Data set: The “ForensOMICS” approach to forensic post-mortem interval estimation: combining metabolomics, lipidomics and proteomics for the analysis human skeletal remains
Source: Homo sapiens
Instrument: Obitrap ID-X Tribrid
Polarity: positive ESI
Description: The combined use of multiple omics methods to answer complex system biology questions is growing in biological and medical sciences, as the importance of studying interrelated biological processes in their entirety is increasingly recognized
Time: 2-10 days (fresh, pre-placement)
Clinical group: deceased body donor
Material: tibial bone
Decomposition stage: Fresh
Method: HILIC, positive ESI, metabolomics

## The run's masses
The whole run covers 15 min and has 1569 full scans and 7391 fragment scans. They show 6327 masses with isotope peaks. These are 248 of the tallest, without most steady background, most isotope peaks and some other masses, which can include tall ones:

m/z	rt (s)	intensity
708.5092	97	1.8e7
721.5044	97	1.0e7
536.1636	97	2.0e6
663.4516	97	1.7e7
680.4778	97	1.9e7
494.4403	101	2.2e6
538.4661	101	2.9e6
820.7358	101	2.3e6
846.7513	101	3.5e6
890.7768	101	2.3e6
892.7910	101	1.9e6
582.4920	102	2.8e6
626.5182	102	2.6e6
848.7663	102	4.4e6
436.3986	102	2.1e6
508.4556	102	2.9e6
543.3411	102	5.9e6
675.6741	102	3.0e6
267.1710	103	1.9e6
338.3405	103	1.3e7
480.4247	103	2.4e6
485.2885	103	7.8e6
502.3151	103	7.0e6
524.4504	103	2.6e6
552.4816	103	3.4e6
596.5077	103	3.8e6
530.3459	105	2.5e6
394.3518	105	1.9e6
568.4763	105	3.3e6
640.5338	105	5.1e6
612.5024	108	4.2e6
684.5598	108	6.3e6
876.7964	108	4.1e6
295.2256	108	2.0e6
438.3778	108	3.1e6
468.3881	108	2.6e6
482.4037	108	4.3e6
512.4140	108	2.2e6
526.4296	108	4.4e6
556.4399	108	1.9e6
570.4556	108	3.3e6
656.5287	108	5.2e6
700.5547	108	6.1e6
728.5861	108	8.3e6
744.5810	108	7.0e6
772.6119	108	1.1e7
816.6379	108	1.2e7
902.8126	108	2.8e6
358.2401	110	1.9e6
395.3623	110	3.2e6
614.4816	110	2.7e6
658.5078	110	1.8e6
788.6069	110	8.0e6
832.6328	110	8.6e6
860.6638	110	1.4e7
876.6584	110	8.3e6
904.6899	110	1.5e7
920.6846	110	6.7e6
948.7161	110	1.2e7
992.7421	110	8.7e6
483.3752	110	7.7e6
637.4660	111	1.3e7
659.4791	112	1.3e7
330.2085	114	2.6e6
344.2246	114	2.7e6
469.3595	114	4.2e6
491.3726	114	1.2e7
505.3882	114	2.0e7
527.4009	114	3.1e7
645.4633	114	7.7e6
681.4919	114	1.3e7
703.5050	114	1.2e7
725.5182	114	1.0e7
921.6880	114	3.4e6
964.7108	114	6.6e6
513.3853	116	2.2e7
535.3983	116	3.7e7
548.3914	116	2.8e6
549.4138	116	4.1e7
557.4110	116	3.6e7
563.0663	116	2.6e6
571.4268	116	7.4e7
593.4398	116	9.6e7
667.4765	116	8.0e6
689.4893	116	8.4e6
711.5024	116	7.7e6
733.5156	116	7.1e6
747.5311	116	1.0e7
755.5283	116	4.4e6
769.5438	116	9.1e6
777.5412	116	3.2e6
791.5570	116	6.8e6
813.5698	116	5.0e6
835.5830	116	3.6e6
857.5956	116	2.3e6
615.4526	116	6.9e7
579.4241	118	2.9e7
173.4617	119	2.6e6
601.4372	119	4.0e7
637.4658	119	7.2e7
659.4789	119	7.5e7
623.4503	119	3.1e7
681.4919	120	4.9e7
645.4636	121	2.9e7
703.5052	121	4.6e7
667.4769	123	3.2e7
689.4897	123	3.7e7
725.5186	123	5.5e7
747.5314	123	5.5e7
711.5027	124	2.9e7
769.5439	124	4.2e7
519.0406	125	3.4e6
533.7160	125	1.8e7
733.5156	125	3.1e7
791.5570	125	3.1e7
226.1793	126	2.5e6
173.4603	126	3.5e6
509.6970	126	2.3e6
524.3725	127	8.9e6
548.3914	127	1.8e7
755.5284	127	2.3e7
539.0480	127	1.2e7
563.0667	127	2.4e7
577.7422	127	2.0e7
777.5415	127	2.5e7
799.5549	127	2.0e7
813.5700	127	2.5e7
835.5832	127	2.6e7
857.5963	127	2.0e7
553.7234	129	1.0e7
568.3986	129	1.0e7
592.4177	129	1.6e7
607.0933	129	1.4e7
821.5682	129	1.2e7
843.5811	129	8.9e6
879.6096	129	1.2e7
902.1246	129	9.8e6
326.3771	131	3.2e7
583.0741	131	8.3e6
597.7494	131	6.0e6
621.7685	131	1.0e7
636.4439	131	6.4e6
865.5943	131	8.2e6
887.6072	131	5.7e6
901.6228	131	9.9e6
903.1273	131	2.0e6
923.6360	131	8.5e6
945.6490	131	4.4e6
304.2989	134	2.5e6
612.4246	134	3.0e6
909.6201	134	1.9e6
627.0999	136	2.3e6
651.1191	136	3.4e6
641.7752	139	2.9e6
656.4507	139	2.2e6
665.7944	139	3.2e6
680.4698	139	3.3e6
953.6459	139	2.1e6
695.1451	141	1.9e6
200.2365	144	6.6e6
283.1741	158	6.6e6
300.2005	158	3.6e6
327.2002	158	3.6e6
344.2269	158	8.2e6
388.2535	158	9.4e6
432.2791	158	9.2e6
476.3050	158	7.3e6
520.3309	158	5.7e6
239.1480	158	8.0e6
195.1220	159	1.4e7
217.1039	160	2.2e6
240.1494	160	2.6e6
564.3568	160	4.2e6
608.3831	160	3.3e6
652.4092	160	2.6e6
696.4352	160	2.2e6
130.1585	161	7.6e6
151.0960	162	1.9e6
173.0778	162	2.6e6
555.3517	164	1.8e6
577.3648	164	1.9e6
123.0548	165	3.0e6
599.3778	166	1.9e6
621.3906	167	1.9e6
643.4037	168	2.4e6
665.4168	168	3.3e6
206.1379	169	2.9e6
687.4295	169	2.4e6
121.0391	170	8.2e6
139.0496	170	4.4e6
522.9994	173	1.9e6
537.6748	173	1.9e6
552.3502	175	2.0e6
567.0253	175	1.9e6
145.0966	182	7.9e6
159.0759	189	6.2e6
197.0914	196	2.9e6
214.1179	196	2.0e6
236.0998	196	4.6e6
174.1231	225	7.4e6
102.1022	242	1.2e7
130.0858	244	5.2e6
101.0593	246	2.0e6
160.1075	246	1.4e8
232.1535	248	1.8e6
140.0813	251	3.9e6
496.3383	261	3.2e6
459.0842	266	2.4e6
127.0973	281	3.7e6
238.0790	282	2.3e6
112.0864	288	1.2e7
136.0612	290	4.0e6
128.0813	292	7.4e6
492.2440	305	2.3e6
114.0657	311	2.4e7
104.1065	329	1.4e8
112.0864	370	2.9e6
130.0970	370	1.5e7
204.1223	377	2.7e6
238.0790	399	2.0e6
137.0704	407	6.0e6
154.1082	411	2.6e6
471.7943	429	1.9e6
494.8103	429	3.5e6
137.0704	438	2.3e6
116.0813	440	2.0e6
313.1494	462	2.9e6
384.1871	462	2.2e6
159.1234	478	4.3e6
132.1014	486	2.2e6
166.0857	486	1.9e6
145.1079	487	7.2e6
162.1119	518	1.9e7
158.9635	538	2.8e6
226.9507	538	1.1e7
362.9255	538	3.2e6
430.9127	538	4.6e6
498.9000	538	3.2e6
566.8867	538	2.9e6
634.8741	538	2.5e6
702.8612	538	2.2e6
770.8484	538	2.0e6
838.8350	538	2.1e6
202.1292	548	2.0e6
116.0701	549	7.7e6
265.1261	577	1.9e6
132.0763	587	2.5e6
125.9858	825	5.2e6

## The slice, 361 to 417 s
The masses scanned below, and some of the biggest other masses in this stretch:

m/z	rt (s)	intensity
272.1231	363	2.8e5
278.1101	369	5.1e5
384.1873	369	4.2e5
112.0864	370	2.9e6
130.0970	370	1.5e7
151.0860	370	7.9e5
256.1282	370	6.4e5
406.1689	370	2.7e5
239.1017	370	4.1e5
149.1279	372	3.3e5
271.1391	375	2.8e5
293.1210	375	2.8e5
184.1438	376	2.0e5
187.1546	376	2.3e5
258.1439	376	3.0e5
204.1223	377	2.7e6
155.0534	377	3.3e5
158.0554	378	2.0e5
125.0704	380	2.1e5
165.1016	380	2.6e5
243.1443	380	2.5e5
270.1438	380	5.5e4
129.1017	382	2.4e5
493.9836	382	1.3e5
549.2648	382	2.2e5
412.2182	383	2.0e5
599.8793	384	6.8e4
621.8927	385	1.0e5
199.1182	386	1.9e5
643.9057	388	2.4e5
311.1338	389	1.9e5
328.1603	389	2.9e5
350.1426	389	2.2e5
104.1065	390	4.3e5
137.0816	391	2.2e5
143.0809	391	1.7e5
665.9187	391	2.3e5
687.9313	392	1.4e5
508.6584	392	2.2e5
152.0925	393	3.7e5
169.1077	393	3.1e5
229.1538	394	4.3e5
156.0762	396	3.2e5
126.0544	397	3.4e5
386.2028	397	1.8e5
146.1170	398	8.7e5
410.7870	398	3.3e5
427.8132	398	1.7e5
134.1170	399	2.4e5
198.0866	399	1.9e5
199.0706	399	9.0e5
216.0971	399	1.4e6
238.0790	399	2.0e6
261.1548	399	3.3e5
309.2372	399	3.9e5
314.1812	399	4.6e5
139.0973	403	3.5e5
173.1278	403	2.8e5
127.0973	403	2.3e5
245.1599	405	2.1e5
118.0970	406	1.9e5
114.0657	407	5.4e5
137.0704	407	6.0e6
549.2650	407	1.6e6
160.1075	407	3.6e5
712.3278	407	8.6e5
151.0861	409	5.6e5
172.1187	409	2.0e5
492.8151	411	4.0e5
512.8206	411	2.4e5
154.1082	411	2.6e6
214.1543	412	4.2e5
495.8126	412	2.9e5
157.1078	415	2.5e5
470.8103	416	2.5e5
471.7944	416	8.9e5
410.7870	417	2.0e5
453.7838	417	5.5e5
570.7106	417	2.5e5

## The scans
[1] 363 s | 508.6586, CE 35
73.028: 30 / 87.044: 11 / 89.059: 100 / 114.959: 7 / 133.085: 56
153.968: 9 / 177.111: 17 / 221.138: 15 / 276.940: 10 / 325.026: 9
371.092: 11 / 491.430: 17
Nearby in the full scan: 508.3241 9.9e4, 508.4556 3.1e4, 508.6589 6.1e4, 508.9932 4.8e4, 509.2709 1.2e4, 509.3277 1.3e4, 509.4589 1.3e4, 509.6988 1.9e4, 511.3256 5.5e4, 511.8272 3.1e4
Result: Unknown. The spectrum may be mixed.

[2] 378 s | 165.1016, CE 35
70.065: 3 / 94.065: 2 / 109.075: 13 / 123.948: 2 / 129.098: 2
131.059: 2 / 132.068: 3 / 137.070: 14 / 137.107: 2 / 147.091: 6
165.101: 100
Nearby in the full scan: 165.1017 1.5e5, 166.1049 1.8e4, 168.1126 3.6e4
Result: Ion C9H13N2O+, likely [M+H]+ of C9H12N2O; structure open.
Peaks: 70.065 = C4H8N+ (C5H5NO lost); 94.065 = C6H8N+ (C3H5NO lost); 109.075 = C6H9N2+ (C3H4O lost); 131.059 = C8H7N2+; 132.068 = C8H8N2+•; 137.070 = C7H9N2O+ (C2H4 lost); 137.107 = C8H13N2+ (CO lost); 147.091 = C9H11N2+ (H2O lost); 165.101 = C9H13N2O+ precursor

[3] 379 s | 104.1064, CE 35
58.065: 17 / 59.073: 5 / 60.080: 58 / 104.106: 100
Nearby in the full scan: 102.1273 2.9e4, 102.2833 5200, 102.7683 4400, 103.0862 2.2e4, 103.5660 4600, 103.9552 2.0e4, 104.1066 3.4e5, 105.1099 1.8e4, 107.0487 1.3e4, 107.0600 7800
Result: Composition C5H14NO+; not identified further. Possibly formed in the source.
Peaks: 58.065 = C3H8N+ (C2H6O lost); 60.080 = C3H10N+ (C2H4O lost); 104.106 = C5H14NO+ precursor

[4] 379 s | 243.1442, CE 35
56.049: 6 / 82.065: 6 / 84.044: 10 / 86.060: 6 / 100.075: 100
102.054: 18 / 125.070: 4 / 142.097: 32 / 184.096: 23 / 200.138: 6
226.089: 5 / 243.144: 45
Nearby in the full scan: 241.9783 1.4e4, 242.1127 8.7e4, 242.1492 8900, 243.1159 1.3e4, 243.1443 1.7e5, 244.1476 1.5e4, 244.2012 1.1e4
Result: Ion C10H19N4O3+, likely [M+H]+ of C10H18N4O3; structure open.
Peaks: 56.049 = C3H6N+ (C7H13N3O3 lost); 82.065 = C5H8N+ (C5H11N3O3 lost); 84.044 = C4H6NO+ (C6H13N3O2 lost); 86.060 = C4H8NO+ (C6H11N3O2 lost); 100.075 = C5H10NO+ (C5H9N3O2 lost); 102.054 = C4H8NO2+ (C6H11N3O lost); 125.070 = C6H9N2O+ (C4H10N2O2 lost); 142.097 = C6H12N3O+ (C4H7NO2 lost); 184.096 = C9H14NO3+ (CH5N3 lost); 200.138 = C9H18N3O2+ (HNCO lost); 243.144 = C10H19N4O3+ precursor
Structure candidates for C10H18N4O3 [M+H]+, most likely first: NC(N)=NCCCCC(=O)NC1CCOC1=O (in silico) (0.13); other (0.87)

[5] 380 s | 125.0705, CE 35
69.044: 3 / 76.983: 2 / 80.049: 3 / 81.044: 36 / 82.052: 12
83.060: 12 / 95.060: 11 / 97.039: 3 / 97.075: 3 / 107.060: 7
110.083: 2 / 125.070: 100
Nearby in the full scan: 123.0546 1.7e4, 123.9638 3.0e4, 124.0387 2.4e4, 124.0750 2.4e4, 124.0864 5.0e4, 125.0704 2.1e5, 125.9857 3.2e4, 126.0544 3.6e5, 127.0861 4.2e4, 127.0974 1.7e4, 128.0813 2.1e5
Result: Ion C6H9N2O+, likely [M+H]+ of C6H8N2O; structure open.
Peaks: 69.044 = C3H5N2+ (C3H4O lost); 80.049 = C5H6N+ (CH3NO lost); 81.044 = C4H5N2+ (C2H4O lost); 83.060 = C4H7N2+ (C2H2O lost); 95.060 = C5H7N2+ (CH2O lost); 97.039 = C4H5N2O+ (C2H4 lost); 97.075 = C5H9N2+ (CO lost); 107.060 = C6H7N2+ (H2O lost); 125.070 = C6H9N2O+ precursor

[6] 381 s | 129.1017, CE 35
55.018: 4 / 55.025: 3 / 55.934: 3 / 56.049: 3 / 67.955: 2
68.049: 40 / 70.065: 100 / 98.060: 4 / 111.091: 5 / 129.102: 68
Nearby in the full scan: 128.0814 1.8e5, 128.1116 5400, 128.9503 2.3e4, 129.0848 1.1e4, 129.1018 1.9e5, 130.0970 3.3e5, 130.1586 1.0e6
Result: Ion C6H13N2O+, likely [M+H]+ of C6H12N2O; structure open.
Peaks: 55.018 = C3H3O+ (C3H10N2 lost); 68.049 = C4H6N+ (C2H7NO lost); 70.065 = C4H8N+ (C2H5NO lost); 98.060 = C5H8NO+ (CH5N lost); 111.091 = C6H11N2+ (H2O lost); 129.102 = C6H13N2O+ precursor

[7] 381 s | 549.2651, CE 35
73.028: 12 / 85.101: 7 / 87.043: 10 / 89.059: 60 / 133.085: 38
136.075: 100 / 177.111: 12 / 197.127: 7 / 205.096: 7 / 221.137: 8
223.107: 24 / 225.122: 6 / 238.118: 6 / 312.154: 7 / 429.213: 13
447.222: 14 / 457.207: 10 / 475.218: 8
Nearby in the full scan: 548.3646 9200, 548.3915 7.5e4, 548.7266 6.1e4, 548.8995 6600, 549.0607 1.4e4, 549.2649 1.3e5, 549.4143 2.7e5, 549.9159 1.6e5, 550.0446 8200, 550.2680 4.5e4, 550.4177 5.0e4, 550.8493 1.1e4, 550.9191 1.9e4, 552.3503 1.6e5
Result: Ion C25H37N6O8+, likely [M+NH4]+ of C25H33N5O8; structure open. The spectrum may be mixed.
Peaks: 73.028 = C3H5O2+; 85.101 = C6H13+; 87.043 = C4H7O2+; 89.059 = C4H9O2+; 133.085 = C6H13O3+; 136.075 = C8H10NO+; 177.111 = C8H17O4+; 197.127 = C10H17N2O2+; 205.096 = C11H13N2O2+; 221.137 = C10H21O5+; 223.107 = C11H15N2O3+; 225.122 = C11H17N2O3+; 238.118 = C11H16N3O3+; 312.154 = C14H22N3O5+; 447.222 = C22H31N4O6+ (C3H6N2O2 lost); 457.207 = C23H29N4O6+ (C2H8N2O2 lost)

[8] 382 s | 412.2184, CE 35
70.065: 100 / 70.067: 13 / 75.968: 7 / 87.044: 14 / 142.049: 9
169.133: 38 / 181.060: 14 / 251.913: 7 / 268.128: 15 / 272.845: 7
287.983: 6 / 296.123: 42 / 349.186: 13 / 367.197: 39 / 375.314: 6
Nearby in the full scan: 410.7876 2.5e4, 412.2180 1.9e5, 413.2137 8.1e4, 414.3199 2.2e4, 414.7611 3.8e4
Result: Neutral losses: CH3NO to 367.197.

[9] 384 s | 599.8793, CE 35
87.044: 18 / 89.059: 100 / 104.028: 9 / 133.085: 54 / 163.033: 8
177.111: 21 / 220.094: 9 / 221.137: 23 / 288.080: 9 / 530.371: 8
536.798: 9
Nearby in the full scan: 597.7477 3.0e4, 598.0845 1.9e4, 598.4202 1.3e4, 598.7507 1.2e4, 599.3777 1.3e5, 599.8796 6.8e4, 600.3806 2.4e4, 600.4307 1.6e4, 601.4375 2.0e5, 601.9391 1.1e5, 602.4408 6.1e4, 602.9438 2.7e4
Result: Unknown. The spectrum may be mixed.

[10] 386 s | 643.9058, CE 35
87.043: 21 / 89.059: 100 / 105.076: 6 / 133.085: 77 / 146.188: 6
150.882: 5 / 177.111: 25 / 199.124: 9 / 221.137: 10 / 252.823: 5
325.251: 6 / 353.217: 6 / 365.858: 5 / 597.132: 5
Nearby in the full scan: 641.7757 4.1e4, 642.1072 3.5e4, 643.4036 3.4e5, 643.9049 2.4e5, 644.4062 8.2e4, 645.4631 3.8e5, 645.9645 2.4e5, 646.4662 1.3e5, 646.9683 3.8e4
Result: No annotation. The spectrum may be mixed.

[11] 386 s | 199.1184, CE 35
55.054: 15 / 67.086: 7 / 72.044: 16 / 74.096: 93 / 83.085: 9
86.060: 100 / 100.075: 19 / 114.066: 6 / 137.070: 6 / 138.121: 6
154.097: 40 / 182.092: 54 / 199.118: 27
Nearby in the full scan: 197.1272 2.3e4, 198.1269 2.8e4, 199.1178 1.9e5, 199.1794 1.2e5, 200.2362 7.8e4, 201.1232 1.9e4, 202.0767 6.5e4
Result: Composition C8H15N4O2+; not identified further.
Peaks: 55.054 = C4H7+ (C4H8N4O2 lost); 72.044 = C3H6NO+ (C5H9N3O lost); 74.096 = C4H12N+ (C4H3N3O2 lost); 83.085 = C6H11+ (C2H4N4O2 lost); 86.060 = C4H8NO+ (C4H7N3O lost); 100.075 = C5H10NO+ (C3H5N3O lost); 114.066 = C4H8N3O+ (C4H7NO lost); 137.070 = C7H9N2O+ (CH6N2O lost); 154.097 = C7H12N3O+ (CH3NO lost); 182.092 = C8H12N3O2+ (NH3 lost); 199.118 = C8H15N4O2+ precursor

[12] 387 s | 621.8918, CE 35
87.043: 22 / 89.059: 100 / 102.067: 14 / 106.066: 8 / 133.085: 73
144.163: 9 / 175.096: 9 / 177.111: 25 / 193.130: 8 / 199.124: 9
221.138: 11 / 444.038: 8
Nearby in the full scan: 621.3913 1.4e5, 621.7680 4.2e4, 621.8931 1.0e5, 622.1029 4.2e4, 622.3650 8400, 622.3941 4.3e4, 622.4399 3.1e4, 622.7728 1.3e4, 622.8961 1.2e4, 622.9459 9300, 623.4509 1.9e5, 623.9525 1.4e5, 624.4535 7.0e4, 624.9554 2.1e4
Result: No annotation. The spectrum may be mixed.

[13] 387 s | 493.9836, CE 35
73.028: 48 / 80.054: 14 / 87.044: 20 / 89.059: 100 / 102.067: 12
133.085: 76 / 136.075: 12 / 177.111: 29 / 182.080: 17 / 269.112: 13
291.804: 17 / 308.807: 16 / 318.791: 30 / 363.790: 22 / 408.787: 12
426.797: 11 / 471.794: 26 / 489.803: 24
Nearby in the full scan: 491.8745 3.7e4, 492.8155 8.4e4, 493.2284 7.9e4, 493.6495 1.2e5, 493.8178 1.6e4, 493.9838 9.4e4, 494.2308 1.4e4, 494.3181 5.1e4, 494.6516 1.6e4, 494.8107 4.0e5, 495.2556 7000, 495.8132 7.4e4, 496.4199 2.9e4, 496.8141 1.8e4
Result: No confident match or formula. The spectrum may be mixed.

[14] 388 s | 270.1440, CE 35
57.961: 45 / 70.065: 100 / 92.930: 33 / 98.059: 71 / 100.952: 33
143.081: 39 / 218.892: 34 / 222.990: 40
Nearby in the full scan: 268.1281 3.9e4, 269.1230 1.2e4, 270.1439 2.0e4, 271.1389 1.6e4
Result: Best ion formula, uncertain: C12H20N3O4+.
Peaks: 70.065 = C4H8N+; 98.059 = C5H8NO+ (C7H12N2O3 lost); 143.081 = C6H11N2O2+ (C6H9NO2 lost)
Structure candidates for C12H19N3O4 [M+H]+, most likely first: Pro-Pro-Gly, O=C(O)CNC(=O)C1CCCN1C(=O)C1CCCN1 (0.49); other (0.51)

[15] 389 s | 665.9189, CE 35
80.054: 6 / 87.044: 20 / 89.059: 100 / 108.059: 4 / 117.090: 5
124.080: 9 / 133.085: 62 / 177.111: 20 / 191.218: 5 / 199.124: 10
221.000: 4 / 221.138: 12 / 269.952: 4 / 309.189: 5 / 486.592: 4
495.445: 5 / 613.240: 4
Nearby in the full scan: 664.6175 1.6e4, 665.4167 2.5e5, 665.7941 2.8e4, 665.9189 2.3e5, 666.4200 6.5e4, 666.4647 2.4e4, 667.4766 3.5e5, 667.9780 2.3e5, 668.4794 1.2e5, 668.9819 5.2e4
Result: Not annotated. The spectrum may be mixed.

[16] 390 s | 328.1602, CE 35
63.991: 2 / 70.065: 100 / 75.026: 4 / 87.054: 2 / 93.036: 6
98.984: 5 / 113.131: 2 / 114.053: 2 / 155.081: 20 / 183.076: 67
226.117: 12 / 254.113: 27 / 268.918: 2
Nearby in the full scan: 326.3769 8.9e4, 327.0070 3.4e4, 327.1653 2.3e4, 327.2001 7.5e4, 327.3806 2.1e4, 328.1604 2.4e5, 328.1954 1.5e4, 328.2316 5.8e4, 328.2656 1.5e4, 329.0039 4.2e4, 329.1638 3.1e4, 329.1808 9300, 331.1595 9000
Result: Ion C13H22N5O5+, likely [M+H]+ of C13H21N5O5; structure open.
Peaks: 70.065 = C4H8N+; 155.081 = C7H11N2O2+ (C6H11N3O3 lost); 183.076 = C8H11N2O3+ (C5H11N3O2 lost); 226.117 = C10H16N3O3+ (C3H6N2O2 lost); 254.113 = C11H16N3O4+ (C2H6N2O lost)
Structure candidates for C13H21N5O5 [M+H]+, most likely first: CC(NC(=O)C1CCCN1C(=O)CNC=O)C(=O)NCC(N)=O (in silico) (0.19); other (0.81)

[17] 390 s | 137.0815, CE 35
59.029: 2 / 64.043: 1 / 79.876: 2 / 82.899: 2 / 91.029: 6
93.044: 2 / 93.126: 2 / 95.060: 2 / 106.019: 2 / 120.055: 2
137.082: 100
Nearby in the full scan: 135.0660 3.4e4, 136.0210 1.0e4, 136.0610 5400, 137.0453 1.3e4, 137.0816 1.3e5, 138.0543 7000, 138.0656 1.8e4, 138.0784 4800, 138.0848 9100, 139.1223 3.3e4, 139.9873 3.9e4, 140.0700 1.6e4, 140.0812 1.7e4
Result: Ion C6H9N4+, likely [M+H]+ of C6H8N4; structure open.
Peaks: 91.029 = C5H3N2+ (CH6N2 lost); 93.044 = C5H5N2+ (CH4N2 lost); 95.060 = C5H7N2+ (CH2N2 lost); 120.055 = C6H6N3+ (NH3 lost); 137.082 = C6H9N4+ precursor
Structure candidates for C6H8N4 [M+H]+, most likely first: 5,6,7,8-tetrahydropteridine, c1ncc2c(n1)NCCN2 (0.44); other (0.56)

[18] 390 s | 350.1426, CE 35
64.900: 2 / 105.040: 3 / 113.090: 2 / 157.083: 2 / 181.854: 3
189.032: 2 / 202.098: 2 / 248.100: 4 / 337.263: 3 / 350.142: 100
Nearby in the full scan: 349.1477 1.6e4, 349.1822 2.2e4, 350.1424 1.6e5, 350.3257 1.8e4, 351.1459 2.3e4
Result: Elutes with scan 16, and the two masses fit one molecule, C13H21N5O5, as [M+H]+ there and [M+Na]+ here. So this ion is probably C13H21N5NaO5+.

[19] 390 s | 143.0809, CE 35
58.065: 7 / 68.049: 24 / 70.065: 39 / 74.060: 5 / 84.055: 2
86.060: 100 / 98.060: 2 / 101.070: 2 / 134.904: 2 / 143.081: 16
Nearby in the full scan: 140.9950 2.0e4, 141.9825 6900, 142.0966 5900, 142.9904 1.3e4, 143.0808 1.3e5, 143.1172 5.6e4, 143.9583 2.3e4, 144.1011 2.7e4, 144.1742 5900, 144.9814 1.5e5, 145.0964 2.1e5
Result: Ion C6H11N2O2+, likely [M+H]+ of C6H10N2O2; structure open.
Peaks: 58.065 = C3H8N+ (C3H3NO2 lost); 68.049 = C4H6N+ (C2H5NO2 lost); 70.065 = C4H8N+ (C2H3NO2 lost); 74.060 = C3H8NO+ (C3H3NO lost); 86.060 = C4H8NO+ (C2H3NO lost); 143.081 = C6H11N2O2+ precursor

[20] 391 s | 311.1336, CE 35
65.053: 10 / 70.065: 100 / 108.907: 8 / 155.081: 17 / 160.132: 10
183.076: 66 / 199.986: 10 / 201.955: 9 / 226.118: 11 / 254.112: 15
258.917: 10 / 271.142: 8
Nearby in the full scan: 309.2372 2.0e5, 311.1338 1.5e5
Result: Composition C13H19N4O5+; not identified further.
Peaks: 70.065 = C4H8N+; 155.081 = C7H11N2O2+ (C6H8N2O3 lost); 183.076 = C8H11N2O3+ (C5H8N2O2 lost); 226.118 = C10H16N3O3+ (C3H3NO2 lost); 254.112 = C11H16N3O4+ (C2H3NO lost)

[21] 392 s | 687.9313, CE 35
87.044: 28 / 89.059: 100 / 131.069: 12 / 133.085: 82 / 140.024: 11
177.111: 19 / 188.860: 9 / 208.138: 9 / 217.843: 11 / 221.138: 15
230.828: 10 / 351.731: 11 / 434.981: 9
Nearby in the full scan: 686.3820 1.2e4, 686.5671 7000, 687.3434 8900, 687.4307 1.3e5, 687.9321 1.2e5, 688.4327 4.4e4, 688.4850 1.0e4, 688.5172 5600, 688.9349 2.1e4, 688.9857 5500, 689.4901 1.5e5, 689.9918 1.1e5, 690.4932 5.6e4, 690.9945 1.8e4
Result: Not annotated. The spectrum may be mixed.

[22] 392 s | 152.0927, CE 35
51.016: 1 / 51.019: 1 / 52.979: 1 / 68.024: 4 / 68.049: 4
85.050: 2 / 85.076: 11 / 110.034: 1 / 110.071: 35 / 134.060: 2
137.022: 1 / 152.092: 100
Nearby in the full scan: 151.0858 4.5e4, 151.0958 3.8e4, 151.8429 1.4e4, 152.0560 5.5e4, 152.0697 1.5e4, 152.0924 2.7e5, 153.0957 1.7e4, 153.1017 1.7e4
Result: Ion C6H10N5+, likely [M+H]+ of C6H9N5; structure open.
Peaks: 68.049 = C4H6N+ (C2H4N4 lost); 85.076 = C4H9N2+ (C2HN3 lost); 110.071 = C5H8N3+ (CH2N2 lost); 152.092 = C6H10N5+ precursor
Structure candidates for C6H9N5 [M+H]+, most likely first: 6-cyclopropyl-1,3,5-triazine-2,4-diamine, Nc1nc(N)nc(C2CC2)n1 (0.07); 6-prop-1-en-2-yl-1,3,5-triazine-2,4-diamine, C=C(C)c1nc(N)nc(N)n1 (0.06); N=c1nc(N)nc2n1CCC2 (in silico) (0.03); other (0.84)

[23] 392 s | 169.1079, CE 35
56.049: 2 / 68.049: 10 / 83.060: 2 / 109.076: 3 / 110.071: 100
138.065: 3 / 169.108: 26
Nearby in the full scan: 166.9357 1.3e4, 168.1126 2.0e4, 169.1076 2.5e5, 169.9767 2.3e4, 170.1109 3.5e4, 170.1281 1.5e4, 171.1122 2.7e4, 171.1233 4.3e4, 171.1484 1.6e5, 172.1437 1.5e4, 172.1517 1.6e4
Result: Ion C7H13N4O+, likely [M+H]+ of C7H12N4O; structure open.
Peaks: 68.049 = C4H6N+ (C3H7N3O lost); 110.071 = C5H8N3+ (C2H5NO lost); 169.108 = C7H13N4O+ precursor

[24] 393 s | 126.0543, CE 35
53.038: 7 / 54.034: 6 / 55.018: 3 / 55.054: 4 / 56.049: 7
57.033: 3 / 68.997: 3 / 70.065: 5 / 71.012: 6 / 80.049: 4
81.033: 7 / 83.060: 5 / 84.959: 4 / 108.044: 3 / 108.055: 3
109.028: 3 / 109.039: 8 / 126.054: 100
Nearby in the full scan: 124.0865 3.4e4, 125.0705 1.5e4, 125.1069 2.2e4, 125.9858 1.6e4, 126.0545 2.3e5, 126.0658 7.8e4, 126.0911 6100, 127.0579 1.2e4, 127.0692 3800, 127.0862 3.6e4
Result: Ion C6H8NO2+, likely [M+H]+ of C6H7NO2; structure open.
Peaks: 53.038 = C4H5+ (C2H3NO2 lost); 54.034 = C3H4N+ (C3H4O2 lost); 55.018 = C3H3O+ (C3H5NO lost); 55.054 = C4H7+ (C2HNO2 lost); 56.049 = C3H6N+ (C3H2O2 lost); 57.033 = C3H5O+ (C3H3NO lost); 68.997 = C3HO2+ (C3H7N lost); 70.065 = C4H8N+ (C2O2 lost); 71.012 = C3H3O2+ (C3H5N lost); 80.049 = C5H6N+ (CH2O2 lost); 81.033 = C5H5O+ (CH3NO lost); 108.044 = C6H6NO+ (H2O lost); 109.028 = C6H5O2+ (NH3 lost); 126.054 = C6H8NO2+ precursor
Structure candidates for C6H7NO2 [M+H]+, most likely first: 2-methyl-4H-1,4-oxazepin-5-one, CC1=CNC(=O)C=CO1 (0.06); Cc1occc(=O)c1N (in silico) (0.04); Cc1c(N)occc1=O (in silico) (0.03); other (0.87)

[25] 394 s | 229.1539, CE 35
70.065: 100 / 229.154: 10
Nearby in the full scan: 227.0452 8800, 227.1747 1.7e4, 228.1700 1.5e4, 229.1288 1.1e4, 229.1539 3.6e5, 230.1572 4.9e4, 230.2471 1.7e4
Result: Composition C11H21N2O3+; not identified further.
Peaks: 70.065 = C4H8N+ (C7H13NO3 lost); 229.154 = C11H21N2O3+ precursor
Structure candidates for C11H20N2O3 [M+H]+, most likely first: Pro-ile, CCC(C)C(NC(=O)C1CCCN1)C(=O)O (0.14); other (0.86)

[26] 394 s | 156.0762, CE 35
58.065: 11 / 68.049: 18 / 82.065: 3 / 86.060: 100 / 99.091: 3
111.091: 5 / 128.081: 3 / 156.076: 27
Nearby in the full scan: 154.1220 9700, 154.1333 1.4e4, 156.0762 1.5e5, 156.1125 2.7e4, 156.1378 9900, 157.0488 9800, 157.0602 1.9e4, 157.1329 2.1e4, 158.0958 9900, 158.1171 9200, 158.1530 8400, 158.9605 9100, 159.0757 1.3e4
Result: Ion C6H10N3O2+, likely [M+H]+ of C6H9N3O2; structure open.
Peaks: 58.065 = C3H8N+ (C3H2N2O2 lost); 68.049 = C4H6N+ (C2H4N2O2 lost); 86.060 = C4H8NO+ (C2H2N2O lost); 156.076 = C6H10N3O2+ precursor

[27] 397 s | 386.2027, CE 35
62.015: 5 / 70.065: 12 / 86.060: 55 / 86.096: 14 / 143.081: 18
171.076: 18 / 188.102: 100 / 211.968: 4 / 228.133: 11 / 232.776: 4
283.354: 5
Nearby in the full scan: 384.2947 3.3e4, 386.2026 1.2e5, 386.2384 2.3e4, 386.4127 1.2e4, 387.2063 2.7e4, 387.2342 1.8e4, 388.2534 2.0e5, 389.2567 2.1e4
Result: No confident match or formula.

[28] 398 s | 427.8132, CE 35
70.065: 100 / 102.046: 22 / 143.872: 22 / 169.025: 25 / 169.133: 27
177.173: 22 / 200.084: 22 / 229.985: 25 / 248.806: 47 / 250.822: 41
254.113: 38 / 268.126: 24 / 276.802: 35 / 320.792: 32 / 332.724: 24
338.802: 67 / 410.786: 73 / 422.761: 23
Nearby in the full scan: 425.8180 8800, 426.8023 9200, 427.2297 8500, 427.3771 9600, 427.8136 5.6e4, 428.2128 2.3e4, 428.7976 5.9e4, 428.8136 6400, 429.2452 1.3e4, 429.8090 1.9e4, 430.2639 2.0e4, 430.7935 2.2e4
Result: Reads as inorganic or metal-containing ion. A better scan would help confirm this.

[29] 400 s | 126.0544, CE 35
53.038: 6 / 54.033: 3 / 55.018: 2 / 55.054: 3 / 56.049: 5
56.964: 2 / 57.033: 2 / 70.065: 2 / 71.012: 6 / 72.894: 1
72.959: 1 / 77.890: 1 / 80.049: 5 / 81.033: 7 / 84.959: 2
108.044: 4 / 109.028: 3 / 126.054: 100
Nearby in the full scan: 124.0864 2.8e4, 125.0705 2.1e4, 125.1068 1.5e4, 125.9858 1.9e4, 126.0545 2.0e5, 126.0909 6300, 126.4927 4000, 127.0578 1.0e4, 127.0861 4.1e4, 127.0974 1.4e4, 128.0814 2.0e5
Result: Composition C6H8NO2+; not identified further. Possibly formed in the source.
Peaks: 53.038 = C4H5+ (C2H3NO2 lost); 54.033 = C3H4N+ (C3H4O2 lost); 55.018 = C3H3O+ (C3H5NO lost); 55.054 = C4H7+ (C2HNO2 lost); 56.049 = C3H6N+ (C3H2O2 lost); 57.033 = C3H5O+ (C3H3NO lost); 70.065 = C4H8N+ (C2O2 lost); 71.012 = C3H3O2+ (C3H5N lost); 80.049 = C5H6N+ (CH2O2 lost); 81.033 = C5H5O+ (CH3NO lost); 108.044 = C6H6NO+ (H2O lost); 109.028 = C6H5O2+ (NH3 lost); 126.054 = C6H8NO2+ precursor

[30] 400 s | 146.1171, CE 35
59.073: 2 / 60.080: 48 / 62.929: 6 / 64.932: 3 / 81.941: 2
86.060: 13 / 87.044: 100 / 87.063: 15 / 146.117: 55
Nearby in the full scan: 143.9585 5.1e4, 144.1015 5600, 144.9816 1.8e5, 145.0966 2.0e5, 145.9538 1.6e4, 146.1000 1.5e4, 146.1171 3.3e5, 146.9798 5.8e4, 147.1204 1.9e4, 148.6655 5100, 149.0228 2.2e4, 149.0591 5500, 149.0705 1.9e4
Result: Composition C7H16NO2+; not identified further.
Peaks: 60.080 = C3H10N+ (C4H6O2 lost); 86.060 = C4H8NO+ (C3H8O lost); 87.044 = C4H7O2+ (C3H9N lost); 146.117 = C7H16NO2+ precursor

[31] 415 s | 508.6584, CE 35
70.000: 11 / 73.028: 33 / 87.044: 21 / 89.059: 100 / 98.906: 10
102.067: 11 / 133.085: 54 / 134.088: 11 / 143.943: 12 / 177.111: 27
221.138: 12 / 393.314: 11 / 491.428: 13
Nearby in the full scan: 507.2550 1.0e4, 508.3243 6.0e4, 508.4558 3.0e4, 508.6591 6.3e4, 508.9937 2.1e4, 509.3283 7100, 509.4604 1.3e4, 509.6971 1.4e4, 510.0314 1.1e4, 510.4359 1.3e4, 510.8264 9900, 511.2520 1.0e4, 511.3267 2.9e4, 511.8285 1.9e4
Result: Unassigned. The spectrum may be mixed.

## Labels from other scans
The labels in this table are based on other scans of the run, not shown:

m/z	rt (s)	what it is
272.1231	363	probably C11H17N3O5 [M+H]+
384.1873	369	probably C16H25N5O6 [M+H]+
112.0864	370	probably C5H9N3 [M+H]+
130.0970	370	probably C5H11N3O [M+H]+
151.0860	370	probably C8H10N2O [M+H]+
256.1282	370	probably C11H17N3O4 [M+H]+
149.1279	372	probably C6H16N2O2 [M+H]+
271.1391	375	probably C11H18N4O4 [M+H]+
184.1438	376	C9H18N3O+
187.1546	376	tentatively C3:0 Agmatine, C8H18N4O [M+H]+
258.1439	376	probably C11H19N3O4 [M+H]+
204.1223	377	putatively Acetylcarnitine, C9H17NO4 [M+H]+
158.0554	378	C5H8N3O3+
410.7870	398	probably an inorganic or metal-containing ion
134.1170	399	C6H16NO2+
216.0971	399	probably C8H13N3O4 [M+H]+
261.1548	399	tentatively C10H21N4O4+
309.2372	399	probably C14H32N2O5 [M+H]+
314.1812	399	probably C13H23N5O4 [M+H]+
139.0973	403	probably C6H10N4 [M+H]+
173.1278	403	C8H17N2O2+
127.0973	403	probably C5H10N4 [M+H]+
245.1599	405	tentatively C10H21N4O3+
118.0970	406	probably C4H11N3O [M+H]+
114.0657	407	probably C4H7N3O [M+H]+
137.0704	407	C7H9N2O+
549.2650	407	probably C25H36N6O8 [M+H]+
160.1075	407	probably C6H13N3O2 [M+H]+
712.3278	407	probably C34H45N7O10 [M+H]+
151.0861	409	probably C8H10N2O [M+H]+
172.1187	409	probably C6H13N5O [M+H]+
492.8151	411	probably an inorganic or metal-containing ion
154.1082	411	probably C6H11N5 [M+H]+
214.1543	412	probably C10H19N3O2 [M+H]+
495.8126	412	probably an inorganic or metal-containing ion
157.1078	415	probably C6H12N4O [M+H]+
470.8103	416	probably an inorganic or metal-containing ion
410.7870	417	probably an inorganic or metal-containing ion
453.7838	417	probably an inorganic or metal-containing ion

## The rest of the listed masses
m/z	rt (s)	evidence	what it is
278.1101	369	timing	probably [M+Na]+ of the molecule that gives 256.1282 (C11H17N3O4)
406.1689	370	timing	probably [M+Na]+ of the molecule that gives 384.1873 (C16H25N5O6)
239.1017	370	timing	probably [M+H-NH3]+ of the molecule that gives 256.1282 (C11H17N3O4)
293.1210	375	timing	probably [M+Na]+ of the molecule that gives 271.1391 (C11H18N4O4)
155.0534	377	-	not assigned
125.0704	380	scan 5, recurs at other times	probably C6H8N2O [M+H]+ (perhaps background, or a peak's tail)
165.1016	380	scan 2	probably C9H12N2O [M+H]+
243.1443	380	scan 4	probably C10H18N4O3 [M+H]+
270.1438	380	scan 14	tentatively C12H20N3O4+
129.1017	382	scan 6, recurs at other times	probably C6H12N2O [M+H]+ (perhaps background, or a peak's tail)
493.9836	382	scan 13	not assigned
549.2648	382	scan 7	probably C25H33N5O8 [M+NH4]+ (the spectrum may be mixed)
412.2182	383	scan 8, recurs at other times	not assigned (perhaps background, or a peak's tail)
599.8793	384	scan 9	not assigned
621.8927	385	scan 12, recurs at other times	not assigned (perhaps background, or a peak's tail)
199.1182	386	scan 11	C8H15N4O2+
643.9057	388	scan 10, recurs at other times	not assigned (perhaps background, or a peak's tail)
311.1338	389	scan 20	C13H19N4O5+
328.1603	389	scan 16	probably C13H21N5O5 [M+H]+
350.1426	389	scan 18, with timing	probably [M+Na]+ of the molecule that gives 328.1603 (C13H21N5O5)
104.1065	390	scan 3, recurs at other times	C5H14NO+ (perhaps background, or a peak's tail)
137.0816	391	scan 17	probably C6H8N4 [M+H]+
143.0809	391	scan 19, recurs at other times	probably C6H10N2O2 [M+H]+ (perhaps background, or a peak's tail)
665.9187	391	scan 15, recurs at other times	not assigned (perhaps background, or a peak's tail)
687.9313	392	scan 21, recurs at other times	not assigned (perhaps background, or a peak's tail)
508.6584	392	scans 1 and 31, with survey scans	probably an isotope peak of 508.3240
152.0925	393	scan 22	probably C6H9N5 [M+H]+
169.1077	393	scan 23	probably C7H12N4O [M+H]+
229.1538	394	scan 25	C11H21N2O3+
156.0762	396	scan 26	probably C6H9N3O2 [M+H]+
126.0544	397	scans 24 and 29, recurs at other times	probably C6H7NO2 [M+H]+ (perhaps background, or a peak's tail)
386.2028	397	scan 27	not assigned
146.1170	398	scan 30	C7H16NO2+
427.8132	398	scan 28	probably an inorganic or metal-containing ion
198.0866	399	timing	probably [M+H-H2O]+ of the molecule that gives 216.0971 (C8H13N3O4)
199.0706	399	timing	probably [M+H-NH3]+ of the molecule that gives 216.0971 (C8H13N3O4)
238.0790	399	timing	probably [M+Na]+ of the molecule that gives 216.0971 (C8H13N3O4)
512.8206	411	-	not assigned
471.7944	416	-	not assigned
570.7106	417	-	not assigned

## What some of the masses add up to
- At 369 s, 2 masses probably come from one molecule, C16H25N5O6: 384.1873 [M+H]+ and 406.1689 [M+Na]+.
- At 370 s, 3 masses probably come from one molecule, C11H17N3O4: 256.1282 [M+H]+, 278.1101 [M+Na]+ and 239.1017 [M+H-NH3]+.
- At 375 s, 2 masses probably come from one molecule, C11H18N4O4: 271.1391 [M+H]+ and 293.1210 [M+Na]+.
- At 389 s, 2 masses probably come from one molecule, C13H21N5O5: 328.1603 [M+H]+ and 350.1426 [M+Na]+.
- At 399 s, 4 masses probably come from one molecule, C8H13N3O4: 216.0971 [M+H]+, 238.0790 [M+Na]+, 198.0866 [M+H-H2O]+ and 199.0706 [M+H-NH3]+.